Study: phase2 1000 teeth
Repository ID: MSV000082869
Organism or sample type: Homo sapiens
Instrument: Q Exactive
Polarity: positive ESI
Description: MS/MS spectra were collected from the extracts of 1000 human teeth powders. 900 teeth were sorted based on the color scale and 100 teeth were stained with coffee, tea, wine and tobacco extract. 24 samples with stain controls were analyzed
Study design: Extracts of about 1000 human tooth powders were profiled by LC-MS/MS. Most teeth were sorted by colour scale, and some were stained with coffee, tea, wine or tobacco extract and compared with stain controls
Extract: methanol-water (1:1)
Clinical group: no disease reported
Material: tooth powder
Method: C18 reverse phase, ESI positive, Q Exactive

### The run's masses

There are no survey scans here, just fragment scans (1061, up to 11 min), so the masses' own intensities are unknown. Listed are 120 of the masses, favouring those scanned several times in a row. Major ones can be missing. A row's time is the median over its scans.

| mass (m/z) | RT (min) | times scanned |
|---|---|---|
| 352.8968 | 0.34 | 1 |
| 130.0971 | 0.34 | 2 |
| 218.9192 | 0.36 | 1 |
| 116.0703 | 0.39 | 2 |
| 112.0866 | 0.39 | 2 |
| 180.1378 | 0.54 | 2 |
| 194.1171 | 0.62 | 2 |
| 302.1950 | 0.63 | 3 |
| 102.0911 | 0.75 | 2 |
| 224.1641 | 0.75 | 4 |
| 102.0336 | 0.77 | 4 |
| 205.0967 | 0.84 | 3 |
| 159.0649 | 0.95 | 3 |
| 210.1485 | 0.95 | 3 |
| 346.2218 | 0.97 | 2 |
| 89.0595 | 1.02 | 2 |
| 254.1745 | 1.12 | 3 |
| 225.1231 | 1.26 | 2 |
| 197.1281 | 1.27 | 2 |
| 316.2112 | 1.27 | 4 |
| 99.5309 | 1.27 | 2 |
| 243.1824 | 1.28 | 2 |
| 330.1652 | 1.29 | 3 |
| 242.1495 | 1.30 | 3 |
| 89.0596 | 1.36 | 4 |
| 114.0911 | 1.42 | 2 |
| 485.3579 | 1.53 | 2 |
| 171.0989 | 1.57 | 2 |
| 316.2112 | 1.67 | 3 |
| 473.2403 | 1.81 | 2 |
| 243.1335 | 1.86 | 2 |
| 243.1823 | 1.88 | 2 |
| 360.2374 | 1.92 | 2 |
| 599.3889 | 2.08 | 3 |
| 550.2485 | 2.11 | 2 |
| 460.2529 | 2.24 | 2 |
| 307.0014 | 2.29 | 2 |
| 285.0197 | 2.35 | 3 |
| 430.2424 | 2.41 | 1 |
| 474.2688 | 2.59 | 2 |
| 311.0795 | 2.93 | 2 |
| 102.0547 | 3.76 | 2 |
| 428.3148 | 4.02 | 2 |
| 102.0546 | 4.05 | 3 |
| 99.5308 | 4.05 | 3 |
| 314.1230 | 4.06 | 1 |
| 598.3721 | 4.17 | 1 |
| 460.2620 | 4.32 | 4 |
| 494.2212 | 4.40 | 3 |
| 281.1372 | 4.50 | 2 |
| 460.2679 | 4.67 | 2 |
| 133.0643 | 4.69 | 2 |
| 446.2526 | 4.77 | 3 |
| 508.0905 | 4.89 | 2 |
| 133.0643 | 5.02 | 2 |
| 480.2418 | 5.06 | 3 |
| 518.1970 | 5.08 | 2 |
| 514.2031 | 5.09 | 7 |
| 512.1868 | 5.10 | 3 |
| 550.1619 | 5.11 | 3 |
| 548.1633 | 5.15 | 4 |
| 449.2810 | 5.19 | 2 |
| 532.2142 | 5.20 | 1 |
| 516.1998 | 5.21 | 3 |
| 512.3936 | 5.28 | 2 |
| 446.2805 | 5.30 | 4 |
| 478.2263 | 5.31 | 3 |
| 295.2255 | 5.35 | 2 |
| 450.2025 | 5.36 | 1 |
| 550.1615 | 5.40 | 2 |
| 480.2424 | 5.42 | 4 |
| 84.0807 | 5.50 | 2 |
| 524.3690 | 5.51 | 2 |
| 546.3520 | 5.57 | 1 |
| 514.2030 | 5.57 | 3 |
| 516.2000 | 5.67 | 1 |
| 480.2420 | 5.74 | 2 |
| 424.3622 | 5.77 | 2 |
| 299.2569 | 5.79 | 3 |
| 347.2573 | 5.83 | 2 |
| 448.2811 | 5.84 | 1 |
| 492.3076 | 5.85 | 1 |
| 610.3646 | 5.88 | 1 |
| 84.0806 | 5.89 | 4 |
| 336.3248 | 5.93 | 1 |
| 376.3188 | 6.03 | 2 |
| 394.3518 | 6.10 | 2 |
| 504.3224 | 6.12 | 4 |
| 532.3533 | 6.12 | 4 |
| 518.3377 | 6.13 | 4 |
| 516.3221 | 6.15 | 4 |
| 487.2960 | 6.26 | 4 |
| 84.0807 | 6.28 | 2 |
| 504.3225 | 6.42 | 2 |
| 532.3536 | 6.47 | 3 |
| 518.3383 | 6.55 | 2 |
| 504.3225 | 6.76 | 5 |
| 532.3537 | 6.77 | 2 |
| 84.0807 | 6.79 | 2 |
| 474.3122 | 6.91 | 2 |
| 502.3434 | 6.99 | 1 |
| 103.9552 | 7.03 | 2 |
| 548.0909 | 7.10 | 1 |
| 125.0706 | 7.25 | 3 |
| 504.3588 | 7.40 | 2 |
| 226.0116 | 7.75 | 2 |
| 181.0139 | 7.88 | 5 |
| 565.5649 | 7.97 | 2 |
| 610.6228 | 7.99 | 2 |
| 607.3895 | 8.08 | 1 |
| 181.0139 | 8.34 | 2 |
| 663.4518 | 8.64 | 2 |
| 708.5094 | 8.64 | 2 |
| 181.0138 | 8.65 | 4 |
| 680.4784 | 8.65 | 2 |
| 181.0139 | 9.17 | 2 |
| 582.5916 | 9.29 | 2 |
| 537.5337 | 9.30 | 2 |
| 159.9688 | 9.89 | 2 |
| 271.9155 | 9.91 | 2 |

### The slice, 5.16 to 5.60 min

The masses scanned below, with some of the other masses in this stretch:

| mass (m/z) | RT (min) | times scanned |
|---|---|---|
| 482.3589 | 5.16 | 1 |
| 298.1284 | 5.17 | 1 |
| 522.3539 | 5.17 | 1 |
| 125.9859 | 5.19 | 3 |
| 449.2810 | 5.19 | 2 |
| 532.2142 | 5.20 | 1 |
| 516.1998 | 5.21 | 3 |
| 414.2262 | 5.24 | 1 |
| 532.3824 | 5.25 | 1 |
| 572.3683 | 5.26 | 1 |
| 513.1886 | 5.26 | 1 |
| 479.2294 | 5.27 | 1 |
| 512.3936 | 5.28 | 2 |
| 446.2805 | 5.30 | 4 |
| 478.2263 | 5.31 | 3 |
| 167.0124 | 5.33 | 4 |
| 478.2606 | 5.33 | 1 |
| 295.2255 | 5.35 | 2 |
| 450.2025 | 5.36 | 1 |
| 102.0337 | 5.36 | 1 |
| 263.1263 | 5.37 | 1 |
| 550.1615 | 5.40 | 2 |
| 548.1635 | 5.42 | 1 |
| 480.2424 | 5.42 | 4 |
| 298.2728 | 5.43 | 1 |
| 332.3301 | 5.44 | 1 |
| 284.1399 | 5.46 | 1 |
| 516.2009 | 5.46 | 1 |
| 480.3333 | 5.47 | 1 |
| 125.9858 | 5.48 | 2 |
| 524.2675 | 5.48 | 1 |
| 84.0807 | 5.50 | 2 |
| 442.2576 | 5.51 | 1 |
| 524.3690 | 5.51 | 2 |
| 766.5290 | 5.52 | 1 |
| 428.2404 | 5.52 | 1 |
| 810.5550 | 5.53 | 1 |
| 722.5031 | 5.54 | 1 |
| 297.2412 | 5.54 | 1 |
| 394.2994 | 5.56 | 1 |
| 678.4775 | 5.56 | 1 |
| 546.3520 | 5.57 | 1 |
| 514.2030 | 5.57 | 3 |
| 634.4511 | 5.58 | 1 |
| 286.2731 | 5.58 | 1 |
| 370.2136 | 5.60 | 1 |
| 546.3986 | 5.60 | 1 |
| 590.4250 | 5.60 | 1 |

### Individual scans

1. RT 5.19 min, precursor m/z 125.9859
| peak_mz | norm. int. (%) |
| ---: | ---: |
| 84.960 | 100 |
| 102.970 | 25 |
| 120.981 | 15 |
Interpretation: Likely calcium adduct ion: CaC3H4NO2+. Confidence 0.65.

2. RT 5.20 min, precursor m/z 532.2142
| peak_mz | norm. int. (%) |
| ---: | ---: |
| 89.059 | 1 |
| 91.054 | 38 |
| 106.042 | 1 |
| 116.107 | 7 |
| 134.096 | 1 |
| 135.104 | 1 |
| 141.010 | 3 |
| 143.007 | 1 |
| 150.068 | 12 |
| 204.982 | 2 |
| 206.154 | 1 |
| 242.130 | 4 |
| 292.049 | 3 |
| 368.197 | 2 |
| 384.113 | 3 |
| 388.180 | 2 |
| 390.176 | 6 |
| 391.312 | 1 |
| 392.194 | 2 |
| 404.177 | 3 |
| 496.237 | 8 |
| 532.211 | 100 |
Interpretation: Low-mass fragments fit 116.107 C6H14NO+, 91.054 C7H7+. Often a marker: 91.054 (benzyl or tropylium); isomers are possible.

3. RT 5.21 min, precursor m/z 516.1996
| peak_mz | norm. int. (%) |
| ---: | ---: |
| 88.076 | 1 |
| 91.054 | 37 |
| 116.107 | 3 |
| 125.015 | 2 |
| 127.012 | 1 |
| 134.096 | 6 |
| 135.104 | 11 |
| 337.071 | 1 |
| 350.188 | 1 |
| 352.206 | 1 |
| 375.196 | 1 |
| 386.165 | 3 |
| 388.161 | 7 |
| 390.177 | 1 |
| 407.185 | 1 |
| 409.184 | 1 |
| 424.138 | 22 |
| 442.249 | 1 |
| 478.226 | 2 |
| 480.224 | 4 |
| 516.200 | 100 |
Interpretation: Mass differences fit HCl to 480.224. Low-mass fragments fit 134.096 C9H12N+, 116.107 C6H14NO+, 91.054 C7H7+. Often a marker: 91.054 (benzyl or tropylium); isomers are possible.

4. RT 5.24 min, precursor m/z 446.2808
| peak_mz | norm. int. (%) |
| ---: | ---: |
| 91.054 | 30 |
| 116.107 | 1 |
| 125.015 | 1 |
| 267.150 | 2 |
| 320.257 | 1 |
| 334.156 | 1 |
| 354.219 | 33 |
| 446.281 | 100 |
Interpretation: [M]+ of C27H41ClNO2; best candidate, uncertain: Strepthonium A, CC(C)(C)CC(C)(C)c1ccc(OCCOCC[N+](C)(C)Cc2ccccc2)c(Cl)c1. Confidence 0.65. Class: Benzene and substituted derivatives.
Peak formulas, by exact mass: m/z 446.281 C27H41ClNO2+ precursor; m/z 354.219 C20H33ClNO2+ loss of C7H8; m/z 267.150 C16H24ClO+; m/z 125.015 C7H6Cl+; m/z 91.054 C7H7+
Candidates for C27H41ClNO2 [M]+, with the chance of each: 65% Strepthonium A, CC(C)(C)CC(C)(C)c1ccc(OCCOCC[N+](C)(C)Cc2ccccc2)c(Cl)c1; 35% not listed

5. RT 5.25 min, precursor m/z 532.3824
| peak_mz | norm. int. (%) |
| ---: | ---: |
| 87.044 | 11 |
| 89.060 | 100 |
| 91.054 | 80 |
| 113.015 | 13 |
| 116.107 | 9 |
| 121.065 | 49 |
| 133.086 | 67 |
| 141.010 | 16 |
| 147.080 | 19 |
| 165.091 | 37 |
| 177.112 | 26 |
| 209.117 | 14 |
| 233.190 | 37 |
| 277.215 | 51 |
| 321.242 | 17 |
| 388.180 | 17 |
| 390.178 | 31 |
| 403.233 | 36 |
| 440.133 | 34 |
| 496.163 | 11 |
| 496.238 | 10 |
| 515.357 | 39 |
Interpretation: [M+NH4]+ of C28H50O8, probably CC(C)(C)CC(C)(C)c1ccc(OCCOCCOCCOCCOCCOCCOCCO)cc1. Confidence 0.75. Class: Benzene and substituted derivatives.
Peak formulas, by exact mass: m/z 515.357 C28H51O8+ loss of NH3; m/z 403.233 C20H35O8+ from *c1ccc(OCCOCCOCCOCCOCCOCCOCCO)cc1; m/z 277.215 C18H29O2+ from *CCOCCOc1ccc(C(C)(C)CC(C)(C)C)cc1; m/z 233.190 C16H25O+ from *CCOc1ccc(C(C)(C)CC(C)(C)C)cc1; m/z 209.117 C12H17O3+; m/z 165.091 C10H13O2+; m/z 147.080 C10H11O+; m/z 121.065 C8H9O+; m/z 91.054 C7H7+; m/z 87.044 C4H7O2+
Candidates for C28H50O8 [M+NH4]+, with the chance of each: 75% CC(C)(C)CC(C)(C)c1ccc(OCCOCCOCCOCCOCCOCCOCCO)cc1; 25% not listed

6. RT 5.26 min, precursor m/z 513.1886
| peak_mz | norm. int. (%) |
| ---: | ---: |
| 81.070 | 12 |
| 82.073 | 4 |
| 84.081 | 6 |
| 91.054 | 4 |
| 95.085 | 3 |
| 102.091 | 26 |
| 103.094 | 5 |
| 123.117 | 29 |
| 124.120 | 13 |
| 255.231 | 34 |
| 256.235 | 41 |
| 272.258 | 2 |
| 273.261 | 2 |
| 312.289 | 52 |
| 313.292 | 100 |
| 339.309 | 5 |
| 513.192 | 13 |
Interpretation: Low-mass fragments fit 123.117 C9H15+, 102.091 C5H12NO+, 84.081 C5H10N+, 81.070 C6H9+.

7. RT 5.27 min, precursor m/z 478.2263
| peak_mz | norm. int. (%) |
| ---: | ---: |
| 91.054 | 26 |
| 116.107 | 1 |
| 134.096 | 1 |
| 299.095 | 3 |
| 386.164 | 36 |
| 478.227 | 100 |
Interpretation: Ion formula probably C34H28N3+. Confidence 0.52.
Peak formulas, by exact mass: m/z 478.227 C34H28N3+ precursor; m/z 386.164 C27H20N3+ loss of C7H8; m/z 91.054 C7H7+
Candidates for C34H27N3 [M+H]+, with the chance of each: 10% Nc1c2c(nc3c1c(-c1ccccc1)c(-c1ccccc1)n3Cc1ccccc1)-c1ccccc1CC2; 90% not listed

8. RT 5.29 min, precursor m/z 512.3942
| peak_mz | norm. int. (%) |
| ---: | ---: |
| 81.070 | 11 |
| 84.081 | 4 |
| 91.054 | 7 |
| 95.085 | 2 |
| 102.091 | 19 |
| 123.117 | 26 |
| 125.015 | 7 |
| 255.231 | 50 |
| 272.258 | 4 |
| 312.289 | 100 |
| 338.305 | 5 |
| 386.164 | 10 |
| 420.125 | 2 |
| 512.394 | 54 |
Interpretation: Ion C29H54NO6+, likely [M+H]+ of C29H53NO6; structure open. Confidence 0.76.
Peak formulas, by exact mass: m/z 512.394 C29H54NO6+ precursor; m/z 338.305 C21H40NO2+; m/z 312.289 C19H38NO2+; m/z 255.231 C16H31O2+; m/z 123.117 C9H15+; m/z 102.091 C5H12NO+; m/z 91.054 C7H7+; m/z 81.070 C6H9+
Candidates for C29H53NO6 [M+H]+, with the chance of each: 17% CCCCCCCCCCCCCC(=O)OCCN1C(C)(C)CC(OC(=O)CCC(=O)O)CC1(C)C (in silico); 83% not listed

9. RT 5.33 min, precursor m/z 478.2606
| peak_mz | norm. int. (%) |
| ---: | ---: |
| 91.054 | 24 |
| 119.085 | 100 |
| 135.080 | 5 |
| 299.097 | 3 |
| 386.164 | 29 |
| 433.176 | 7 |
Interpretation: Low-mass fragments fit 119.085 C9H11+, 91.054 C7H7+. Often a marker: 91.054 (benzyl or tropylium); isomers are possible.

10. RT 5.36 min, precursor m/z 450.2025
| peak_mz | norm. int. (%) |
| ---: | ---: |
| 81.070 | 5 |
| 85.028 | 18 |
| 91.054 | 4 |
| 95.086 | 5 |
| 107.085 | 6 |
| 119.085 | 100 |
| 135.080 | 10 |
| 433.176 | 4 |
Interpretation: Formula candidates: C23H33NO6P+, score 0.16; C25H28N3O5+, score 0.15. Low-mass fragments fit 135.080 C9H11O+, 119.085 C9H11+, 107.085 C8H11+, 85.028 C4H5O2+, 81.070 C6H9+.

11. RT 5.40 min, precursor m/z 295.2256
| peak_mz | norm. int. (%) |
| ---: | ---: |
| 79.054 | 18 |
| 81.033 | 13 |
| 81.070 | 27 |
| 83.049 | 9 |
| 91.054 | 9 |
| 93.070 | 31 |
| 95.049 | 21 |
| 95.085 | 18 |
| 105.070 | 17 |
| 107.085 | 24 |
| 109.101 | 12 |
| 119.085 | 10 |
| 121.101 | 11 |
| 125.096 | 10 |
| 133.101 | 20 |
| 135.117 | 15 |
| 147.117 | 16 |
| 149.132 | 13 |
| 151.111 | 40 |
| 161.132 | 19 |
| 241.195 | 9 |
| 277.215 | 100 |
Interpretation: Tentatively the lipid FA 18:3;O (C18H30O3, [M+H]+). Confidence 0.55.
Peak formulas, by exact mass: m/z 277.215 C18H29O2+ loss of H2O; m/z 241.195 C18H25+ loss of 3 H2O; m/z 161.132 C12H17+; m/z 151.111 C10H15O+; m/z 149.132 C11H17+; m/z 147.117 C11H15+; m/z 135.117 C10H15+; m/z 133.101 C10H13+; m/z 125.096 C8H13O+; m/z 121.101 C9H13+; m/z 119.085 C9H11+; m/z 109.101 C8H13+; m/z 107.085 C8H11+; m/z 105.070 C8H9+; m/z 95.085 C7H11+; m/z 95.049 C6H7O+; m/z 93.070 C7H9+; m/z 91.054 C7H7+; m/z 83.049 C5H7O+; m/z 81.070 C6H9+; m/z 81.033 C5H5O+; m/z 79.054 C6H7+

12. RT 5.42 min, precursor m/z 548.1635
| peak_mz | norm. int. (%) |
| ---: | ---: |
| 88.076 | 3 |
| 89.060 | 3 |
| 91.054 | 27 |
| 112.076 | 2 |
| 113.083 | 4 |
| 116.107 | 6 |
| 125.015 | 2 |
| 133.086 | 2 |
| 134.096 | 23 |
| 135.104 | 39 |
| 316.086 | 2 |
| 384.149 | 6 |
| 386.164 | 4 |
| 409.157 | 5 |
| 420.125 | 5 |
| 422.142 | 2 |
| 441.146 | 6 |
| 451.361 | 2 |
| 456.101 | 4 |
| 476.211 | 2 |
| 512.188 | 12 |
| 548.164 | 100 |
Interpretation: Mass differences fit HCl to 512.188. Low-mass fragments fit 134.096 C9H12N+, 116.107 C6H14NO+, 112.076 C6H10NO+, 91.054 C7H7+, 89.060 C4H9O2+, 88.076 C4H10NO+. Often a marker: 91.054 (benzyl or tropylium); isomers are possible.

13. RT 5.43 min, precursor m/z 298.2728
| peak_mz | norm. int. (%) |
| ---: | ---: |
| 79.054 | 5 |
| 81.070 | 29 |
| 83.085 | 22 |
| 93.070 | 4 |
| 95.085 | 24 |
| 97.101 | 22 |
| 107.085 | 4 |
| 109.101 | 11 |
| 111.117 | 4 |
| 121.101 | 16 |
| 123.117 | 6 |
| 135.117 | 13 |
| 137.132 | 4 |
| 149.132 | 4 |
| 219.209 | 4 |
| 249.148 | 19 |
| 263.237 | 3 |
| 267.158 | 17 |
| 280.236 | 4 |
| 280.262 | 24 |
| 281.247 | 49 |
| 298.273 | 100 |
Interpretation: Tentatively the lipid NAE 16:1 (C18H35NO2, [M+H]+). Confidence 0.93.
Peak formulas, by exact mass: m/z 298.273 C18H36NO2+ precursor; m/z 281.247 C18H33O2+ loss of NH3; m/z 280.262 C18H34NO+ loss of H2O; m/z 263.237 C18H31O+ loss of H2O + NH3; m/z 149.132 C11H17+; m/z 137.132 C10H17+; m/z 135.117 C10H15+; m/z 123.117 C9H15+; m/z 121.101 C9H13+; m/z 111.117 C8H15+; m/z 109.101 C8H13+; m/z 107.085 C8H11+; m/z 97.101 C7H13+; m/z 95.085 C7H11+; m/z 93.070 C7H9+; m/z 83.085 C6H11+; m/z 81.070 C6H9+; m/z 79.054 C6H7+

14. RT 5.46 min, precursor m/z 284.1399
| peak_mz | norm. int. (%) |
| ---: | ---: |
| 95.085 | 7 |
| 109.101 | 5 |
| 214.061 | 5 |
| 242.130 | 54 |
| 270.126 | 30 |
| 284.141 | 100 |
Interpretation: Ion formula probably C15H23ClNO2+. A better scan would help confirm this. Confidence 0.77.
Peak formulas, by exact mass: m/z 284.141 C15H23ClNO2+ precursor; m/z 270.126 C14H21ClNO2+ loss of CH2; m/z 242.130 C13H21ClNO+ loss of C2H2O; m/z 109.101 C8H13+; m/z 95.085 C7H11+

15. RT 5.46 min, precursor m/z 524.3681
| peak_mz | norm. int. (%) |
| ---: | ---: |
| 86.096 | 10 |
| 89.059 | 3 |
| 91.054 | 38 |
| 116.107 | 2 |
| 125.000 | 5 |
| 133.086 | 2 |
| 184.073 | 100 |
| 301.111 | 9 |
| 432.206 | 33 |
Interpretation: Composition C26H55NO7P+; not identified further. Confidence 1.00. Class: Glycerophospholipids.
Peak formulas, by exact mass: m/z 184.073 C5H15NO4P+; m/z 125.000 C2H6O4P+; m/z 91.054 C7H7+; m/z 86.096 C5H12N+

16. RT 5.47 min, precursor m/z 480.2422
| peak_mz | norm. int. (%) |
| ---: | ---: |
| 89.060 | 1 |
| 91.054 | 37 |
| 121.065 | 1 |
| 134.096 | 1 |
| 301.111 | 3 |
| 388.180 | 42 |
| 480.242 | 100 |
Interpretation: The ion is best explained as C21H38NO11+.
Peak formulas, by exact mass: m/z 480.242 C21H38NO11+ precursor; m/z 388.180 C14H30NO11+ loss of C7H8; m/z 301.111 C10H21O10+; m/z 91.054 C7H7+

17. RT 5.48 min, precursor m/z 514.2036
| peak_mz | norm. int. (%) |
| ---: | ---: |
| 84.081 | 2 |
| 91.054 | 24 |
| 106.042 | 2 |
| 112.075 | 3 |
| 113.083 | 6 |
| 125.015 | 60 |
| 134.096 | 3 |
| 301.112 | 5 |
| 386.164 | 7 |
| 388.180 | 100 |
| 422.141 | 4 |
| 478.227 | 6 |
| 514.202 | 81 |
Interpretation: Ion formula probably C25H33NNaO9+. This ion alone may not settle the call. Much of the strong signal is not assigned to this ion.

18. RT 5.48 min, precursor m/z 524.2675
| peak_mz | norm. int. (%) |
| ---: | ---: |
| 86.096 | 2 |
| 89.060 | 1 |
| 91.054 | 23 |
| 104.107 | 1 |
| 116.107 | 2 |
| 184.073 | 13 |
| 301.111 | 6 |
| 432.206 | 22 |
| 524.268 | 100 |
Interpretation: Formula candidates: C27H44NO5P2+, score 0.33. Low-mass fragments fit 116.107 C6H14NO+, 91.054 C7H7+, 89.060 C4H9O2+, 86.096 C5H12N+. Often a marker: 91.054 (benzyl or tropylium); isomers are possible.

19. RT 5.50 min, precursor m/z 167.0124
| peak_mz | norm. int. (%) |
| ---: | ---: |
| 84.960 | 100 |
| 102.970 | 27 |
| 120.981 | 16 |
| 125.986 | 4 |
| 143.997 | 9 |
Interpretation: Likely inorganic or metal-containing ion. Confidence 0.80.

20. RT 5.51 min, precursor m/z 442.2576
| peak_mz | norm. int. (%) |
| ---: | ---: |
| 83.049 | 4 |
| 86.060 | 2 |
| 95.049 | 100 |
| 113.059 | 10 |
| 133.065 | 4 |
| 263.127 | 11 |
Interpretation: Ion formula probably C26H36NO5+. A better scan would help confirm this. Confidence 0.78.
Peak formulas, by exact mass: m/z 263.127 C15H19O4+; m/z 113.059 C6H9O2+; m/z 95.049 C6H7O+

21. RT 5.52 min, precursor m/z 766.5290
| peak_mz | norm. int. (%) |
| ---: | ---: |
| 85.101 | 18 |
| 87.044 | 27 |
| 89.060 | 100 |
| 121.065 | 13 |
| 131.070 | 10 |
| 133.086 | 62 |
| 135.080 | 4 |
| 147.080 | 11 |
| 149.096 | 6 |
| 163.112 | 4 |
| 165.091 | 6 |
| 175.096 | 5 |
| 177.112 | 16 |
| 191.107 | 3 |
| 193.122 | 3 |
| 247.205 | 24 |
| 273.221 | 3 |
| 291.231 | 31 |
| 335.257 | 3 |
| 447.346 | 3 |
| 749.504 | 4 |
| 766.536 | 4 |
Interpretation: Tentatively CCCCCCCCCc1ccc(OCCOCCOCCOCCOCCOCCOCCOCCOCCOCCOCCOCCO)cc1 or a related isomer (C39H72O13, [M+NH4]+). Confidence 0.52.
Peak formulas, by exact mass: m/z 766.536 C39H76NO13+ precursor; m/z 291.231 C19H31O2+; m/z 247.205 C17H27O+; m/z 177.112 C8H17O4+; m/z 175.096 C8H15O4+; m/z 165.091 C10H13O2+; m/z 163.112 C11H15O+; m/z 149.096 C10H13O+; m/z 147.080 C10H11O+; m/z 135.080 C9H11O+; m/z 133.086 C6H13O3+; m/z 131.070 C6H11O3+; m/z 121.065 C8H9O+; m/z 89.060 C4H9O2+; m/z 87.044 C4H7O2+; m/z 85.101 C6H13+
Candidates for C39H72O13 [M+NH4]+, with the chance of each: 33% CCCCCCCCCc1ccc(OCCOCCOCCOCCOCCOCCOCCOCCOCCOCCOCCOCCO)cc1; 4% CCCCCCC(C)(C)c1ccc(OCCOCCOCCOCCOCCOCCOCCOCCOCCOCCOCCOCCO)cc1; 63% not listed

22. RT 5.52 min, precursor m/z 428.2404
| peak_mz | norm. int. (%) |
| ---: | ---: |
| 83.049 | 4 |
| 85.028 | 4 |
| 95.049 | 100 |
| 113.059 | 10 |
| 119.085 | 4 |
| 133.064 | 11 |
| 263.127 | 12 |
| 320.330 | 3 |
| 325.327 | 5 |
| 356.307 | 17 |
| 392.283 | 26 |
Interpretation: Ion formula probably C25H34NO5+. A better scan would help confirm this. Confidence 0.86.
Peak formulas, by exact mass: m/z 263.127 C15H19O4+; m/z 133.064 C9H9O+; m/z 113.059 C6H9O2+; m/z 95.049 C6H7O+; m/z 83.049 C5H7O+

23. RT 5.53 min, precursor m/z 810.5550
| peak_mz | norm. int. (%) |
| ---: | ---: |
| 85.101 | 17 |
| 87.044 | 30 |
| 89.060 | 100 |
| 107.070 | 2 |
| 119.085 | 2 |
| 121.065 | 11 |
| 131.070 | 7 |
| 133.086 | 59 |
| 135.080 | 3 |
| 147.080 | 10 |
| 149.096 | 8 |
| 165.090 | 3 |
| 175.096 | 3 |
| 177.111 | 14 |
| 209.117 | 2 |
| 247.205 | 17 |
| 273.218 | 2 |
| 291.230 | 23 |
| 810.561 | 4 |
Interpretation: Tentatively CCCCCCCCCc1ccc(OCCOCCOCCOCCOCCOCCOCCOCCOCCOCCOCCOCCOCCO)cc1 or a related isomer (C41H76O14, [M+NH4]+). Confidence 0.52.
Peak formulas, by exact mass: m/z 810.561 C41H80NO14+ precursor; m/z 247.205 C17H27O+; m/z 177.111 C8H17O4+; m/z 149.096 C10H13O+; m/z 147.080 C10H11O+; m/z 133.086 C6H13O3+; m/z 131.070 C6H11O3+; m/z 121.065 C8H9O+; m/z 89.060 C4H9O2+; m/z 87.044 C4H7O2+; m/z 85.101 C6H13+
Candidates for C41H76O14 [M+NH4]+, with the chance of each: 23% CCCCCCCCCc1ccc(OCCOCCOCCOCCOCCOCCOCCOCCOCCOCCOCCOCCOCCO)cc1; 5% CCCCCCC(C)(C)c1ccc(OCCOCCOCCOCCOCCOCCOCCOCCOCCOCCOCCOCCOCCO)cc1; 5% CCC(C)CCC(CC)c1ccc(OCCOCCOCCOCCOCCOCCOCCOCCOCCOCCOCCOCCOCCO)cc1; 3% CCCCCC(C)(CC)c1ccc(OCCOCCOCCOCCOCCOCCOCCOCCOCCOCCOCCOCCOCCO)cc1; 64% not listed

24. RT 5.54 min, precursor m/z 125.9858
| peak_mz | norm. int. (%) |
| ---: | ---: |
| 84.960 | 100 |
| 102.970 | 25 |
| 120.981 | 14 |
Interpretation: Likely calcium adduct ion: CaC3H4NO2+. Confidence 0.65.

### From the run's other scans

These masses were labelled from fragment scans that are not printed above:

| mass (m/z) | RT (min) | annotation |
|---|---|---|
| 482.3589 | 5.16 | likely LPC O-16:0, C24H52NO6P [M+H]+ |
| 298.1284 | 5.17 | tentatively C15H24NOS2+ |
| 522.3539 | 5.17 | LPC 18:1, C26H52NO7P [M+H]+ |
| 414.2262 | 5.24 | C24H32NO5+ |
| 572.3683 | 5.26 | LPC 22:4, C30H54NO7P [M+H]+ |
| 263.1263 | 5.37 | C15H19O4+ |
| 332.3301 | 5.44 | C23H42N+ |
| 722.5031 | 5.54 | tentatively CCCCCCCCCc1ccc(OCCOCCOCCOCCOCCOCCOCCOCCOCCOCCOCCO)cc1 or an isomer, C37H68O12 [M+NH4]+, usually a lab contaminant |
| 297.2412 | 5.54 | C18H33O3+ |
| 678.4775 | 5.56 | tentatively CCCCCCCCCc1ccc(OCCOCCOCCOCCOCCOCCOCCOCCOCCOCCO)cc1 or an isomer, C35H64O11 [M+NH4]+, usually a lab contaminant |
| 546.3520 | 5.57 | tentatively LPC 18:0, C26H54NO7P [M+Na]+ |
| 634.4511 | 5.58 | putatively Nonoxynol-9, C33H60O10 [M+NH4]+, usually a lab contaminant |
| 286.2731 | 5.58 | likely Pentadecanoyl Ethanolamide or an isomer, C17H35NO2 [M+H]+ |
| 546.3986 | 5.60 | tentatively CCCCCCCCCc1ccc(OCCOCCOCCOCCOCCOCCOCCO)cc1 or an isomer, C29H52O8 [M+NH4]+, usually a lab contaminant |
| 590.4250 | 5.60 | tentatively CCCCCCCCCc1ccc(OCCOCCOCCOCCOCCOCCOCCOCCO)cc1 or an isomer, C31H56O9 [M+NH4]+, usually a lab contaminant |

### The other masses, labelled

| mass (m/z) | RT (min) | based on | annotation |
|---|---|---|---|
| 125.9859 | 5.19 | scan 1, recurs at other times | probably a calcium adduct ion (perhaps background, or a peak's tail) |
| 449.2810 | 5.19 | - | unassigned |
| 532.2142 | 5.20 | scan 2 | unassigned |
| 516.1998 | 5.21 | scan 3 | unassigned |
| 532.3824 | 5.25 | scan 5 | likely CC(C)(C)CC(C)(C)c1ccc(OCCOCCOCCOCCOCCOCCOCCO)cc1, C28H50O8 [M+NH4]+, usually a lab contaminant |
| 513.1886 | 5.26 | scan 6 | unassigned |
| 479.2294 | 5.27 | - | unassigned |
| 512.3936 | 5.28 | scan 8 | probably C29H53NO6 [M+H]+ |
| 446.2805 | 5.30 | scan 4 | tentatively Strepthonium A, C27H41ClNO2 [M]+ |
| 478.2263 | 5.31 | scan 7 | tentatively C34H28N3+ |
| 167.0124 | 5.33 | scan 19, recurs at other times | probably an inorganic or metal-containing ion (perhaps background, or a peak's tail) |
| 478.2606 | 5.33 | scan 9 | unassigned |
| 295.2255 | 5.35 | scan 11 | tentatively FA 18:3;O, C18H30O3 [M+H]+ |
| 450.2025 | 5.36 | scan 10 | unassigned |
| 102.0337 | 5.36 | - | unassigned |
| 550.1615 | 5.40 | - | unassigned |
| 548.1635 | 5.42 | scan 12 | unassigned |
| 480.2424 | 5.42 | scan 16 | C21H38NO11+ |
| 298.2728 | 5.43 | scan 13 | tentatively NAE 16:1, C18H35NO2 [M+H]+ |
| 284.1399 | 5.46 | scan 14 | tentatively C15H23ClNO2+ |
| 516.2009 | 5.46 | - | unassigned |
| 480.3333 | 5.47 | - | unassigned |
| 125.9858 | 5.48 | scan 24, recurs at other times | probably a calcium adduct ion (perhaps background, or a peak's tail) |
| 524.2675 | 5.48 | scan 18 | unassigned |
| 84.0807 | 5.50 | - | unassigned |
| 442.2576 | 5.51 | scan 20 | tentatively C26H36NO5+ |
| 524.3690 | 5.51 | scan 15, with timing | probably [M+H]+ of the molecule that gives 546.3520 (tentatively LPC 18:0) |
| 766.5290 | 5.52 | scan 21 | tentatively CCCCCCCCCc1ccc(OCCOCCOCCOCCOCCOCCOCCOCCOCCOCCOCCOCCO)cc1 or an isomer, C39H72O13 [M+NH4]+, usually a lab contaminant |
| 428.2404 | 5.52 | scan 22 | tentatively C25H34NO5+ |
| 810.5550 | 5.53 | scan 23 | tentatively CCCCCCCCCc1ccc(OCCOCCOCCOCCOCCOCCOCCOCCOCCOCCOCCOCCOCCO)cc1 or an isomer, C41H76O14 [M+NH4]+, usually a lab contaminant |
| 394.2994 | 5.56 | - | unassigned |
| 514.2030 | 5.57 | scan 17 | tentatively C25H33NNaO9+ (the spectrum may be mixed) |
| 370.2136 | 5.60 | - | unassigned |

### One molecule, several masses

- At 5.57 min, 2 masses probably come from one molecule, tentatively LPC 18:0 (C26H54NO7P): 546.3520 [M+Na]+ and 524.3690 [M+H]+.